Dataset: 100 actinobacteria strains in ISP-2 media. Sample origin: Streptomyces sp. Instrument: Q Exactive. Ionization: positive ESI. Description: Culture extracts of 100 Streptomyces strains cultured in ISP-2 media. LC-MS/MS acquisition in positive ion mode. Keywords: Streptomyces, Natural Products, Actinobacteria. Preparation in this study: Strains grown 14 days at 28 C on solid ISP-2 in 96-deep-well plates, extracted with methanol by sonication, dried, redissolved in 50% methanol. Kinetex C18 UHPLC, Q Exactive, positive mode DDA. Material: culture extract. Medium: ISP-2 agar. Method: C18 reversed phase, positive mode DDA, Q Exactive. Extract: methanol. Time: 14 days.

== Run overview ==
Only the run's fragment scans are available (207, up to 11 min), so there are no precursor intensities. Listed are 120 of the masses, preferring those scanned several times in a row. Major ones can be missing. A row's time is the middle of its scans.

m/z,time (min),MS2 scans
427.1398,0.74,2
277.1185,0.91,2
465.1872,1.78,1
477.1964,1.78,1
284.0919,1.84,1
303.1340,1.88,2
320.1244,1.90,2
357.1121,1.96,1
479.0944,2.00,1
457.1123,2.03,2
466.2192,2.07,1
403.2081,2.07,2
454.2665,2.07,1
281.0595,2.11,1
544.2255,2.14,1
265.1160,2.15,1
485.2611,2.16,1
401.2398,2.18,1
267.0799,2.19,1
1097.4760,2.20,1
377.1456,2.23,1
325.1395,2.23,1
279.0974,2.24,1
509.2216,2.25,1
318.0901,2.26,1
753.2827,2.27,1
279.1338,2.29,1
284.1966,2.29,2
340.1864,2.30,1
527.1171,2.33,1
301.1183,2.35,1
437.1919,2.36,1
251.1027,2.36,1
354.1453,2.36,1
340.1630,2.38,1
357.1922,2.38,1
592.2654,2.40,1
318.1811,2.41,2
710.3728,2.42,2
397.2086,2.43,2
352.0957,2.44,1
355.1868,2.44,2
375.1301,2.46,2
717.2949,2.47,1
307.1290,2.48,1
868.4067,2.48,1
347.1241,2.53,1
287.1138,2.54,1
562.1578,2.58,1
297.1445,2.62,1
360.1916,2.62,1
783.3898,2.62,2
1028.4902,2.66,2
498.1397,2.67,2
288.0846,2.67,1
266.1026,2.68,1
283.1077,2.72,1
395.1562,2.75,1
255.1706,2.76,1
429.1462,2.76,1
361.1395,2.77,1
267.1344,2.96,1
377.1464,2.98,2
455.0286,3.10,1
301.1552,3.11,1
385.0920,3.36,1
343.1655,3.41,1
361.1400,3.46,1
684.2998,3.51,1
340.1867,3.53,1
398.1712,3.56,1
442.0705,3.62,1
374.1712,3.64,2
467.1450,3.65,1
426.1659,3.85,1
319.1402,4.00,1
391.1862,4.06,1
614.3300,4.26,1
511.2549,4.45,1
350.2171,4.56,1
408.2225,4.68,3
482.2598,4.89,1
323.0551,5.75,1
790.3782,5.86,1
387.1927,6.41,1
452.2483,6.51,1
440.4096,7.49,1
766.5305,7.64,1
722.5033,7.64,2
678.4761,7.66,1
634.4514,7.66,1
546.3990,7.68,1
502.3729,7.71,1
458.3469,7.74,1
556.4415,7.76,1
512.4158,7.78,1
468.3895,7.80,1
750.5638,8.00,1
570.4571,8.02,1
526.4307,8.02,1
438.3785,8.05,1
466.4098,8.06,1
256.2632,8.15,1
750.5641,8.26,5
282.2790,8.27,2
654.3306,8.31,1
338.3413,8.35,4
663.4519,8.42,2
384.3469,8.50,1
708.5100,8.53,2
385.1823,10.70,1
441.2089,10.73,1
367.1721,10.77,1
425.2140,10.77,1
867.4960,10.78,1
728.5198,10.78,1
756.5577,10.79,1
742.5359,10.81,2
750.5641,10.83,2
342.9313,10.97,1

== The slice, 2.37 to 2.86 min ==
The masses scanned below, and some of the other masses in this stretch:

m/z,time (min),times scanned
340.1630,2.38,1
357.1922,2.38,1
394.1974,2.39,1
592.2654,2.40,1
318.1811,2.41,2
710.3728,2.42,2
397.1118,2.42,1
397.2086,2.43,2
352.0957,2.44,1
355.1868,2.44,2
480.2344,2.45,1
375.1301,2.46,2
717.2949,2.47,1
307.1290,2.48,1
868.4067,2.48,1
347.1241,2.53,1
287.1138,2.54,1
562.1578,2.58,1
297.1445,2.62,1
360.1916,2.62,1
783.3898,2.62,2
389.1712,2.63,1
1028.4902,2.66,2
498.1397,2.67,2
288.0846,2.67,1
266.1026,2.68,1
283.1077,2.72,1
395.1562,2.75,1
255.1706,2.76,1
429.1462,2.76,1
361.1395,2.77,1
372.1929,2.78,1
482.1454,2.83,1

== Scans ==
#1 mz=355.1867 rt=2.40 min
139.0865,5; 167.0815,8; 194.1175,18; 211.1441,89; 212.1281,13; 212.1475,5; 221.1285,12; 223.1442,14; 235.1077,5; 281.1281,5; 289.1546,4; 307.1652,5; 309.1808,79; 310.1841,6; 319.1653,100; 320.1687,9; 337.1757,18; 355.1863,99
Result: Tentatively CC(C)CC1C(=O)N2CCCC2C2(O)OC(C(=O)O)(C(C)C)C(=O)N12 or a related isomer (C17H26N2O6, [M+H]+).
Peaks: 139.0865: C7H11N2O+ | 167.0815: C8H11N2O2+ | 194.1175: C11H16NO2+ | 211.1441: C11H19N2O2+ | 212.1281: C11H18NO3+ | 221.1285: C12H17N2O2+ | 223.1442: C12H19N2O2+ | 235.1077: C12H15N2O3+ | 289.1546: C16H21N2O3+ | 307.1652: C16H23N2O4+ loss of CH4O2 | 309.1808: C16H25N2O4+ loss of CH2O2 | 319.1653: C17H23N2O4+ loss of 2 H2O | 337.1757: C17H25N2O5+ loss of H2O | 355.1863: C17H27N2O6+ precursor
Possible structures for C17H26N2O6 [M+H]+ (probability): CC(C)CC1C(=O)N2CCCC2C2(O)OC(C(=O)O)(C(C)C)C(=O)N12 0.27 | something else 0.73

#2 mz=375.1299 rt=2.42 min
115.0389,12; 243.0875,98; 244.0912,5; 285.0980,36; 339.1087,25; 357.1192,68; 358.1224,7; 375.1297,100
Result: Tentative composition C17H19N4O6+. Class: Pteridines and derivatives.
Peaks: 115.0389: C5H7O3+ | 243.0875: C12H11N4O2+ | 285.0980: C14H13N4O3+ loss of C3H6O3 | 339.1087: C17H15N4O4+ loss of 2 H2O | 357.1192: C17H17N4O5+ loss of H2O | 375.1297: C17H19N4O6+ precursor
Possible structures for C17H18N4O6 [M+H]+ (probability): Vitamin B2 aldehyde, Cc1cc2nc3c(=O)[nH]c(=O)nc-3n(CC(O)C(O)C(O)C=O)c2cc1C 0.33 | Cc1cc2nc3c(=O)[nH]c(=O)nc-3n(CC3OC(O)C(O)C3O)c2cc1C 0.13 | something else 0.54

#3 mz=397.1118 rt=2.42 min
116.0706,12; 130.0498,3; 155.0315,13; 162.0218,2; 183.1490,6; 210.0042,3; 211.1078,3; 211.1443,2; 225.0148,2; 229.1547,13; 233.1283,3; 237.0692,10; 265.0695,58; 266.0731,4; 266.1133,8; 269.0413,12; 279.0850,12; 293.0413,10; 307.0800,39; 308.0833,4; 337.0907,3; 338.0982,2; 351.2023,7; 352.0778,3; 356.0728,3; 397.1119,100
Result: Ion C17H18N4NaO6+, likely [M+Na]+ of C17H18N4O6; structure open. Class: Pteridines and derivatives. Another ion of the same compound would help confirm this.
Peaks: 116.0706: C5H10NO2+ | 130.0498: C5H8NO3+ | 155.0315: C5H8NaO4+ | 211.1078: C10H15N2O3+ | 233.1283: C13H17N2O2+ | 265.0695: C12H10N4NaO2+ | 266.1133: C12H16N3O4+ | 269.0413: C13H10NaO5+ | 293.0413: C15H10NaO5+ | 307.0800: C14H12N4NaO3+ loss of C3H6O3 | 337.0907: C15H14N4NaO4+ loss of C2H4O2 | 397.1119: C17H18N4NaO6+ precursor

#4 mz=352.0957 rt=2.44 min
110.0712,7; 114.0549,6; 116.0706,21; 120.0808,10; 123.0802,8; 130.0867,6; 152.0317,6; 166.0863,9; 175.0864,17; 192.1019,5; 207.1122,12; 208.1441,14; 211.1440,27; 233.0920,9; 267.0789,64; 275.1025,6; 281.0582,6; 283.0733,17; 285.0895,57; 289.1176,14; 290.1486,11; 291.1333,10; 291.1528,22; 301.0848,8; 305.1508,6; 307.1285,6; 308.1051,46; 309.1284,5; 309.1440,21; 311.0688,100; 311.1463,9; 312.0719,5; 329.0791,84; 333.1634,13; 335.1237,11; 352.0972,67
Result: Precursor loses CO2 to 308.1051. Small ions: 130.0867 C6H12NO2+, 120.0808 C8H10N+, 116.0706 C5H10NO2+, 114.0549 C5H8NO2+, 110.0712 C5H8N3+. Formula: undetermined. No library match.

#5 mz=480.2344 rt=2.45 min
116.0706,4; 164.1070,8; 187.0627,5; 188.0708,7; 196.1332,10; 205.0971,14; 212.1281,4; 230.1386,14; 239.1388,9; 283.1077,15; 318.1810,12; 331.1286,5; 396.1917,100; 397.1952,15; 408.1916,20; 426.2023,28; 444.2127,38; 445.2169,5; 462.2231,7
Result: Precursor loses 2 H2O to 444.2127, 3 H2O to 426.2023, C6H10O5 to 318.1810. Candidate ion formulas, none certain: C23H34N3O8+ 0.57. The first would be C23H33N3O8 as [M+H]+. Assuming C23H34N3O8+: fragments: 462.2231 C23H32N3O7+, 444.2127 C23H30N3O6+, 426.2023 C23H28N3O5+, 408.1916 C23H26N3O4+, 396.1917 C22H26N3O4+, 331.1286 C17H19N2O5+, 318.1810 C17H24N3O3+, 239.1388 C12H19N2O3+, 230.1386 C11H20NO4+, 212.1281 C11H18NO3+, 205.0971 C11H13N2O2+, 196.1332 C11H18NO2+, 188.0708 C11H10NO2+, 164.1070 C10H14NO+, 116.0706 C5H10NO2+. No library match.

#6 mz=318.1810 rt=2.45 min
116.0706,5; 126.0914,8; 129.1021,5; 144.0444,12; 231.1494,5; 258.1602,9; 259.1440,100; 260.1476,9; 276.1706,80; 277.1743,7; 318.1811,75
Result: Ion C17H24N3O3+, likely [M+H]+ of C17H23N3O3; structure open. Class: Carboxylic acids and derivatives.
Peaks: 116.0706: C5H10NO2+ | 126.0914: C7H12NO+ | 129.1021: C6H13N2O+ | 144.0444: C9H6NO+ | 231.1494: C14H19N2O+ loss of C3H5NO2 | 258.1602: C15H20N3O+ loss of C2H4O2 | 259.1440: C15H19N2O2+ loss of C2H5NO | 276.1706: C15H22N3O2+ loss of C2H2O | 318.1811: C17H24N3O3+ precursor
Possible structures for C17H23N3O3 [M+H]+ (probability): CC(=O)NCCCCC1NC(=O)C(Cc2ccccc2)NC1=O (in silico) 0.17 | something else 0.83

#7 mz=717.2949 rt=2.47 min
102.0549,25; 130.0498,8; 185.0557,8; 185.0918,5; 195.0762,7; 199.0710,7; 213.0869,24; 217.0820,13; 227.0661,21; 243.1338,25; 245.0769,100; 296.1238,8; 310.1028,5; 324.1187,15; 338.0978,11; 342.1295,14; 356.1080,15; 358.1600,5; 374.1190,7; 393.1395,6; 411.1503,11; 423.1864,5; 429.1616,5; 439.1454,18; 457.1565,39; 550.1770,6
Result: Ion C29H45N6O15+, likely [M+H]+ of C29H44N6O15; structure open.
Peaks: 102.0549: C4H8NO2+ | 130.0498: C5H8NO3+ | 185.0557: C7H9N2O4+ | 185.0918: C8H13N2O3+ | 195.0762: C9H11N2O3+ | 199.0710: C8H11N2O4+ | 213.0869: C9H13N2O4+ | 217.0820: C8H13N2O5+ | 227.0661: C9H11N2O5+ | 243.1338: C11H19N2O4+ | 296.1238: C13H18N3O5+ | 310.1028: C13H16N3O6+ | 324.1187: C14H18N3O6+ | 550.1770: C22H32NO15+

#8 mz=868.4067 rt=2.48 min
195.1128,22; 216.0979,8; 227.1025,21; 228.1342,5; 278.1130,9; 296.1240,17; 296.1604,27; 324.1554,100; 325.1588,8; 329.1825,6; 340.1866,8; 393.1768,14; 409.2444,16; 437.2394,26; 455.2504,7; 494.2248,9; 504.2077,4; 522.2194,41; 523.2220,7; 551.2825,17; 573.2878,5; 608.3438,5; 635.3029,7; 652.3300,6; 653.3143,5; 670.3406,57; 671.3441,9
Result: Tentative composition C37H58N9O15+. A better scan would help confirm this.
Peaks: 195.1128: C10H15N2O2+ | 216.0979: C8H14N3O4+ | 227.1025: C10H15N2O4+ | 228.1342: C10H18N3O3+ | 278.1130: C13H16N3O4+

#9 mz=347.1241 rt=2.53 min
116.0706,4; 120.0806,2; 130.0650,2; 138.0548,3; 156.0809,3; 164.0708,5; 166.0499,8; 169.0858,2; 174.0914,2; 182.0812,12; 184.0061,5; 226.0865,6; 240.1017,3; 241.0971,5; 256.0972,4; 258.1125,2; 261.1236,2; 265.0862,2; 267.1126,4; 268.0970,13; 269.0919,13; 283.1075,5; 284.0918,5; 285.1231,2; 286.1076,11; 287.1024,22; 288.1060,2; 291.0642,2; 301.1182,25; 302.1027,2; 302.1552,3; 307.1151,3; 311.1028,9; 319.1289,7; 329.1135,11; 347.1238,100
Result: Ion C17H19N2O6+, likely [M+H]+ of C17H18N2O6; structure open.
Peaks: 116.0706: C5H10NO2+ | 120.0806: C8H10N+ | 130.0650: C9H8N+ | 138.0548: C7H8NO2+ | 156.0809: C11H10N+ | 164.0708: C9H10NO2+ | 166.0499: C8H8NO3+ | 169.0858: C9H13O3+ | 174.0914: C11H12NO+ | 182.0812: C9H12NO3+ | 226.0865: C14H12NO2+ | 240.1017: C15H14NO2+ | 241.0971: C14H13N2O2+ | 256.0972: C15H14NO3+ loss of C2H5NO3 | 258.1125: C15H16NO3+ loss of C2H3NO3 | 261.1236: C14H17N2O3+ loss of C3H2O3 | 267.1126: C16H15N2O2+ loss of CH4O4 | 268.0970: C16H14NO3+ loss of CH5NO3 | 269.0919: C15H13N2O3+ loss of C2H6O3 | 283.1075: C16H15N2O3+ loss of CH2O2 + H2O | 284.0918: C16H14NO4+ loss of CH5NO2 | 285.1231: C16H17N2O3+ loss of CH2O3 | 286.1076: C16H16NO4+ loss of CH3NO2 | 287.1024: C15H15N2O4+ loss of C2H4O2 | 301.1182: C16H17N2O4+ loss of CH2O2 | 302.1027: C16H16NO5+ loss of CH3NO | 311.1028: C17H15N2O4+ loss of 2 H2O | 319.1289: C16H19N2O5+ loss of CO | 329.1135: C17H17N2O5+ loss of H2O | 347.1238: C17H19N2O6+ precursor

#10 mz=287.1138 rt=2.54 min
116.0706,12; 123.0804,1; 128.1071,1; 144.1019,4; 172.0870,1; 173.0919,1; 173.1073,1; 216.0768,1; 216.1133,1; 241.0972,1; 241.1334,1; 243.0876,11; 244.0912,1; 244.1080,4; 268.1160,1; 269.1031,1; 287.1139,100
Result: [M+H]+ of C14H14N4O3; best candidate, uncertain: 10-(2-hydroxyethyl)-7,8-dimethylbenzo[g]pteridine-2,4-dione, Cc1cc2nc3c(=O)[nH]c(=O)nc-3n(CCO)c2cc1C.
Peaks: 116.0706: C5H10NO2+ | 123.0804: C8H11O+ | 172.0870: C10H10N3+ | 173.1073: C11H13N2+ | 216.0768: C11H10N3O2+ loss of C3H5NO | 216.1133: C12H14N3O+ loss of C2HNO2 | 243.0876: C12H11N4O2+ loss of C2H4O | 244.1080: C13H14N3O2+ loss of HNCO | 269.1031: C14H13N4O2+ loss of H2O | 287.1139: C14H15N4O3+ precursor
Possible structures for C14H14N4O3 [M+H]+ (probability): 10-(2-hydroxyethyl)-7,8-dimethylbenzo[g]pteridine-2,4-dione, Cc1cc2nc3c(=O)[nH]c(=O)nc-3n(CCO)c2cc1C 0.66 | something else 0.34

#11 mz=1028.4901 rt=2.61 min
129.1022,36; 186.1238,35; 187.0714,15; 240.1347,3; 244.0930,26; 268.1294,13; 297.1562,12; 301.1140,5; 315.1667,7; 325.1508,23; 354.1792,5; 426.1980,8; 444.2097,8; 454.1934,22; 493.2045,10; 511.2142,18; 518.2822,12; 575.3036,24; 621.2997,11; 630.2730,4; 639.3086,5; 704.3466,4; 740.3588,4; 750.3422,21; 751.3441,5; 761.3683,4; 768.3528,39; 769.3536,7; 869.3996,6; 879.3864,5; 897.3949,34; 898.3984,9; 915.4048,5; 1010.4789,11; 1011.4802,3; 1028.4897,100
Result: Precursor loses H2O to 1010.4789. Formula: undetermined. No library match.

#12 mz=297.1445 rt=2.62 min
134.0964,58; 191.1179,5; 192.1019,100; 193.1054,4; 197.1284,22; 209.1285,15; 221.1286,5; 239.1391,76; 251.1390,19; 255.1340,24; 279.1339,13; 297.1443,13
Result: Ion C14H21N2O5+, likely [M+H]+ of C14H20N2O5; structure open. Class: Carboxylic acids and derivatives.
Peaks: 134.0964: C9H12N+ | 191.1179: C11H15N2O+ | 192.1019: C11H14NO2+ | 197.1284: C10H17N2O2+ | 209.1285: C11H17N2O2+ loss of C3H4O3 | 221.1286: C12H17N2O2+ loss of C2H4O3 | 239.1391: C12H19N2O3+ loss of C2H2O2 | 251.1390: C13H19N2O3+ loss of CH2O2 | 255.1340: C12H19N2O4+ loss of C2H2O | 279.1339: C14H19N2O4+ loss of H2O | 297.1443: C14H21N2O5+ precursor
Possible structures for C14H20N2O5 [M+H]+ (probability): CC(=O)NC(CCCCn1cccc1C(=O)CO)C(=O)O (in silico) 0.11 | CC(=O)NC(CCCCn1c(C=O)ccc1CO)C(=O)O (in silico) 0.03 | something else 0.86

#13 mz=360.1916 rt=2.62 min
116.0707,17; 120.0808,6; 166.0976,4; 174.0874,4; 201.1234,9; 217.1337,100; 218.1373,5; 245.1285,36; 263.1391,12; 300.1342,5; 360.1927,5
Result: Tentatively Pro-Phe-Pro, O=C(NC(Cc1ccccc1)C(=O)N1CCCC1C(=O)O)C1CCCN1 or a related isomer (C19H25N3O4, [M+H]+). Class: Polypeptides.
Peaks: 116.0707: C5H10NO2+ | 120.0808: C8H10N+ | 166.0976: C8H12N3O+ | 174.0874: C6H12N3O3+ | 201.1234: C9H17N2O3+ | 217.1337: C13H17N2O+ | 245.1285: C14H17N2O2+ | 263.1391: C14H19N2O3+ loss of C5H7NO | 300.1342: C16H18N3O3+ loss of C3H8O | 360.1927: C19H26N3O4+ precursor

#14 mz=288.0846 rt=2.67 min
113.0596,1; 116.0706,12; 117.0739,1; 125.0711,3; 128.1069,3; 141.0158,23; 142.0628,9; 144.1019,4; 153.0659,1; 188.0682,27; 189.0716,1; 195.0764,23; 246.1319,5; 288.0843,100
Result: [M+Na]+ of C13H15NO5, probably N-succinyl-phenylalanine, O=C(O)CCC(=O)NC(Cc1ccccc1)C(=O)O. Class: Carboxylic acids and derivatives.
Peaks: 113.0596: C6H9O2+ | 116.0706: C5H10NO2+ | 141.0158: C4H6NaO4+ | 142.0628: C8H9NNa+ | 188.0682: C9H11NNaO2+ | 288.0843: C13H15NNaO5+ precursor
Possible structures for C13H15NO5 [M+Na]+ (probability): N-succinyl-phenylalanine, O=C(O)CCC(=O)NC(Cc1ccccc1)C(=O)O 0.72 | something else 0.28

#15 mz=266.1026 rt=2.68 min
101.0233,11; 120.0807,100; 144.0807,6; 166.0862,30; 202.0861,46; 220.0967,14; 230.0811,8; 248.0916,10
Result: Appears at about the same time as scan 14, and the two masses fit one molecule, C13H15NO5, as [M+Na]+ there and [M+H]+ here. [M+H]+ of C13H15NO5, probably N-succinyl-phenylalanine, O=C(O)CCC(=O)NC(Cc1ccccc1)C(=O)O. Class: Carboxylic acids and derivatives.
Peaks: 101.0233: C4H5O3+ from *C(=O)CCC(=O)O | 120.0807: C8H10N+ phenylalanine immonium | 144.0807: C10H10N+ | 166.0862: C9H12NO2+ from *NC(Cc1ccccc1)C(=O)O | 202.0861: C12H12NO2+ loss of CH2O2 + H2O | 220.0967: C12H14NO3+ loss of CH2O2 | 230.0811: C13H12NO3+ loss of 2 H2O | 248.0916: C13H14NO4+ loss of H2O
Possible structures for C13H15NO5 [M+H]+ (probability): N-succinyl-phenylalanine, O=C(O)CCC(=O)NC(Cc1ccccc1)C(=O)O 0.74 | something else 0.26

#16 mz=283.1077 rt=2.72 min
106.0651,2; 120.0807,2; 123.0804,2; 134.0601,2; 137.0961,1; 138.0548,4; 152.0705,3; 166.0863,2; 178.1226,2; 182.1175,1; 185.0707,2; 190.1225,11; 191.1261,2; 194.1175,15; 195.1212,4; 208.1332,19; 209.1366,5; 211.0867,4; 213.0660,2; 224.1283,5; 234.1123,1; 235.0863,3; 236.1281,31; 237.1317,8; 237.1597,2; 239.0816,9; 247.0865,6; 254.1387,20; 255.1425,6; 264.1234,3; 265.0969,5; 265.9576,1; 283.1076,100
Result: Ion C16H15N2O3+, likely [M+H]+ of C16H14N2O3; structure open.

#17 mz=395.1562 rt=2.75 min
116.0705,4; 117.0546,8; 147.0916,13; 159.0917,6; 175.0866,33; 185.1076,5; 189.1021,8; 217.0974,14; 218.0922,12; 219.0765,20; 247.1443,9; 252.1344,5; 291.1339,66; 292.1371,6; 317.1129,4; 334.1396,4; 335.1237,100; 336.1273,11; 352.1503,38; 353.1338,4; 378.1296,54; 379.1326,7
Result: Ion formula C17H23N4O7+; adduct and structure open.
Peaks: 116.0705: C5H10NO2+ | 117.0546: C5H9O3+ | 147.0916: C9H11N2+ | 159.0917: C10H11N2+ | 175.0866: C10H11N2O+ | 185.1076: C12H13N2+ | 189.1021: C11H13N2O+ | 217.0974: C12H13N2O2+ | 218.0922: C11H12N3O2+ | 219.0765: C11H11N2O3+ | 247.1443: C14H19N2O2+ | 252.1344: C12H18N3O3+ | 291.1339: C15H19N2O4+ | 317.1129: C16H17N2O5+ loss of CH6N2O2 | 334.1396: C16H20N3O5+ loss of CH3NO2 | 335.1237: C16H19N2O6+ loss of CH4N2O | 352.1503: C16H22N3O6+ loss of HNCO | 353.1338: C16H21N2O7+ loss of CH2N2 | 378.1296: C17H20N3O7+ loss of NH3

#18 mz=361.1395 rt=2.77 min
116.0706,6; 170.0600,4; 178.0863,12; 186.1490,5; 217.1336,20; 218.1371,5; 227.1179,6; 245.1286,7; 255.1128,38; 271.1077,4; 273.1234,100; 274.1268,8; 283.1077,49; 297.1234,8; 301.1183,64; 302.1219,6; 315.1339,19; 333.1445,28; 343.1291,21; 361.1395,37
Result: Ion C18H21N2O6+, likely [M+H]+ of C18H20N2O6; structure open.
Peaks: 116.0706: C5H10NO2+ | 170.0600: C11H8NO+ | 178.0863: C10H12NO2+ | 217.1336: C13H17N2O+ | 227.1179: C14H15N2O+ | 245.1286: C14H17N2O2+ | 255.1128: C15H15N2O2+ | 271.1077: C15H15N2O3+ loss of C3H6O3 | 273.1234: C15H17N2O3+ loss of C3H4O3 | 283.1077: C16H15N2O3+ loss of C2H6O3 | 297.1234: C17H17N2O3+ loss of CH2O2 + H2O | 301.1183: C16H17N2O4+ loss of C2H4O2 | 315.1339: C17H19N2O4+ loss of CH2O2 | 333.1445: C17H21N2O5+ loss of CO | 343.1291: C18H19N2O5+ loss of H2O | 361.1395: C18H21N2O6+ precursor
Possible structures for C18H20N2O6 [M+H]+ (probability): CC1=C(CCC(=O)O)C(=Cc2[nH]c(C=O)c(C)c2CCC(=O)O)NC1=O (in silico) 0.09 | Cc1c(-c2[nH]c(C=O)c(CCC(=O)O)c2C)[nH]c(C=O)c1CCC(=O)O (in silico) 0.03 | Cc1c(C=O)[nH]c(-c2[nH]c(C=O)c(C)c2CCC(=O)O)c1CCC(=O)O (in silico) 0.03 | something else 0.85

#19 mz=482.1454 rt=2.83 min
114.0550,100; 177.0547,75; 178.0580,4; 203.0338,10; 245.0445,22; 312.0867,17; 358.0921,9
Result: Small ions: 114.0550 C5H8NO2+. Formula: undetermined. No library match.

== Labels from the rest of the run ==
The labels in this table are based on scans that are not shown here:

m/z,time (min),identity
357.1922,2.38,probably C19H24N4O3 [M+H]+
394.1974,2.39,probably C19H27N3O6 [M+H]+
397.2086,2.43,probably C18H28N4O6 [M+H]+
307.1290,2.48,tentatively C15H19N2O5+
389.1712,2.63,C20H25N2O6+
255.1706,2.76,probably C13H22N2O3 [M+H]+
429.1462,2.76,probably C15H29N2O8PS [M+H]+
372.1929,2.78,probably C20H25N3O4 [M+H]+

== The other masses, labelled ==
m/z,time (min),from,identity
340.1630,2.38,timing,probably [M+Na]+ of the molecule that gives 318.1811 (C17H23N3O3)
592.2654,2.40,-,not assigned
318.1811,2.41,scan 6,probably C17H23N3O3 [M+H]+
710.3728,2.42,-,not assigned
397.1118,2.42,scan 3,probably C17H18N4O6 [M+Na]+
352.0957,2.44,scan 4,not assigned
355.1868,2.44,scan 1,"tentatively CC(C)CC1C(=O)N2CCCC2C2(O)OC(C(=O)O)(C(C)C)C(=O)N12 or an isomer, C17H26N2O6 [M+H]+"
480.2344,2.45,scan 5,not assigned
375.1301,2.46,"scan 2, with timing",probably [M+H]+ of the molecule that gives 397.1118 (C17H18N4O6)
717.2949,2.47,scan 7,probably C29H44N6O15 [M+H]+
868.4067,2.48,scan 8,tentatively C37H58N9O15+
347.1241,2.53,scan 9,probably C17H18N2O6 [M+H]+
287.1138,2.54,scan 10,"tentatively 10-(2-hydroxyethyl)-7,8-dimethylbenzo[g]pteridine-2,4-dione, C14H14N4O3 [M+H]+"
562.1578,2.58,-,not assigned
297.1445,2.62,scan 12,probably C14H20N2O5 [M+H]+
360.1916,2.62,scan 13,"tentatively Pro-Phe-Pro or an isomer, C19H25N3O4 [M+H]+"
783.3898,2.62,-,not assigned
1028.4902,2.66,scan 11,not assigned
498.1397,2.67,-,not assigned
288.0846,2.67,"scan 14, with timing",probably [M+Na]+ of the molecule that gives 266.1026 (likely N-succinyl-phenylalanine)
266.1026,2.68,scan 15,"likely N-succinyl-phenylalanine, C13H15NO5 [M+H]+"
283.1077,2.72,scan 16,probably C16H14N2O3 [M+H]+
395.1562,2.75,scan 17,C17H23N4O7+
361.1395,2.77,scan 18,probably C18H20N2O6 [M+H]+
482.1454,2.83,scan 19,not assigned

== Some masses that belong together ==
- At 2.41 min, 2 masses probably come from one molecule, C17H23N3O3: 318.1811 [M+H]+ and 340.1630 [M+Na]+.
- At 2.42 min, 2 masses probably come from one molecule, C17H18N4O6: 397.1118 [M+Na]+ and 375.1301 [M+H]+.
- At 2.68 min, 2 masses probably come from one molecule, likely N-succinyl-phenylalanine (C13H15NO5): 266.1026 [M+H]+ and 288.0846 [M+Na]+.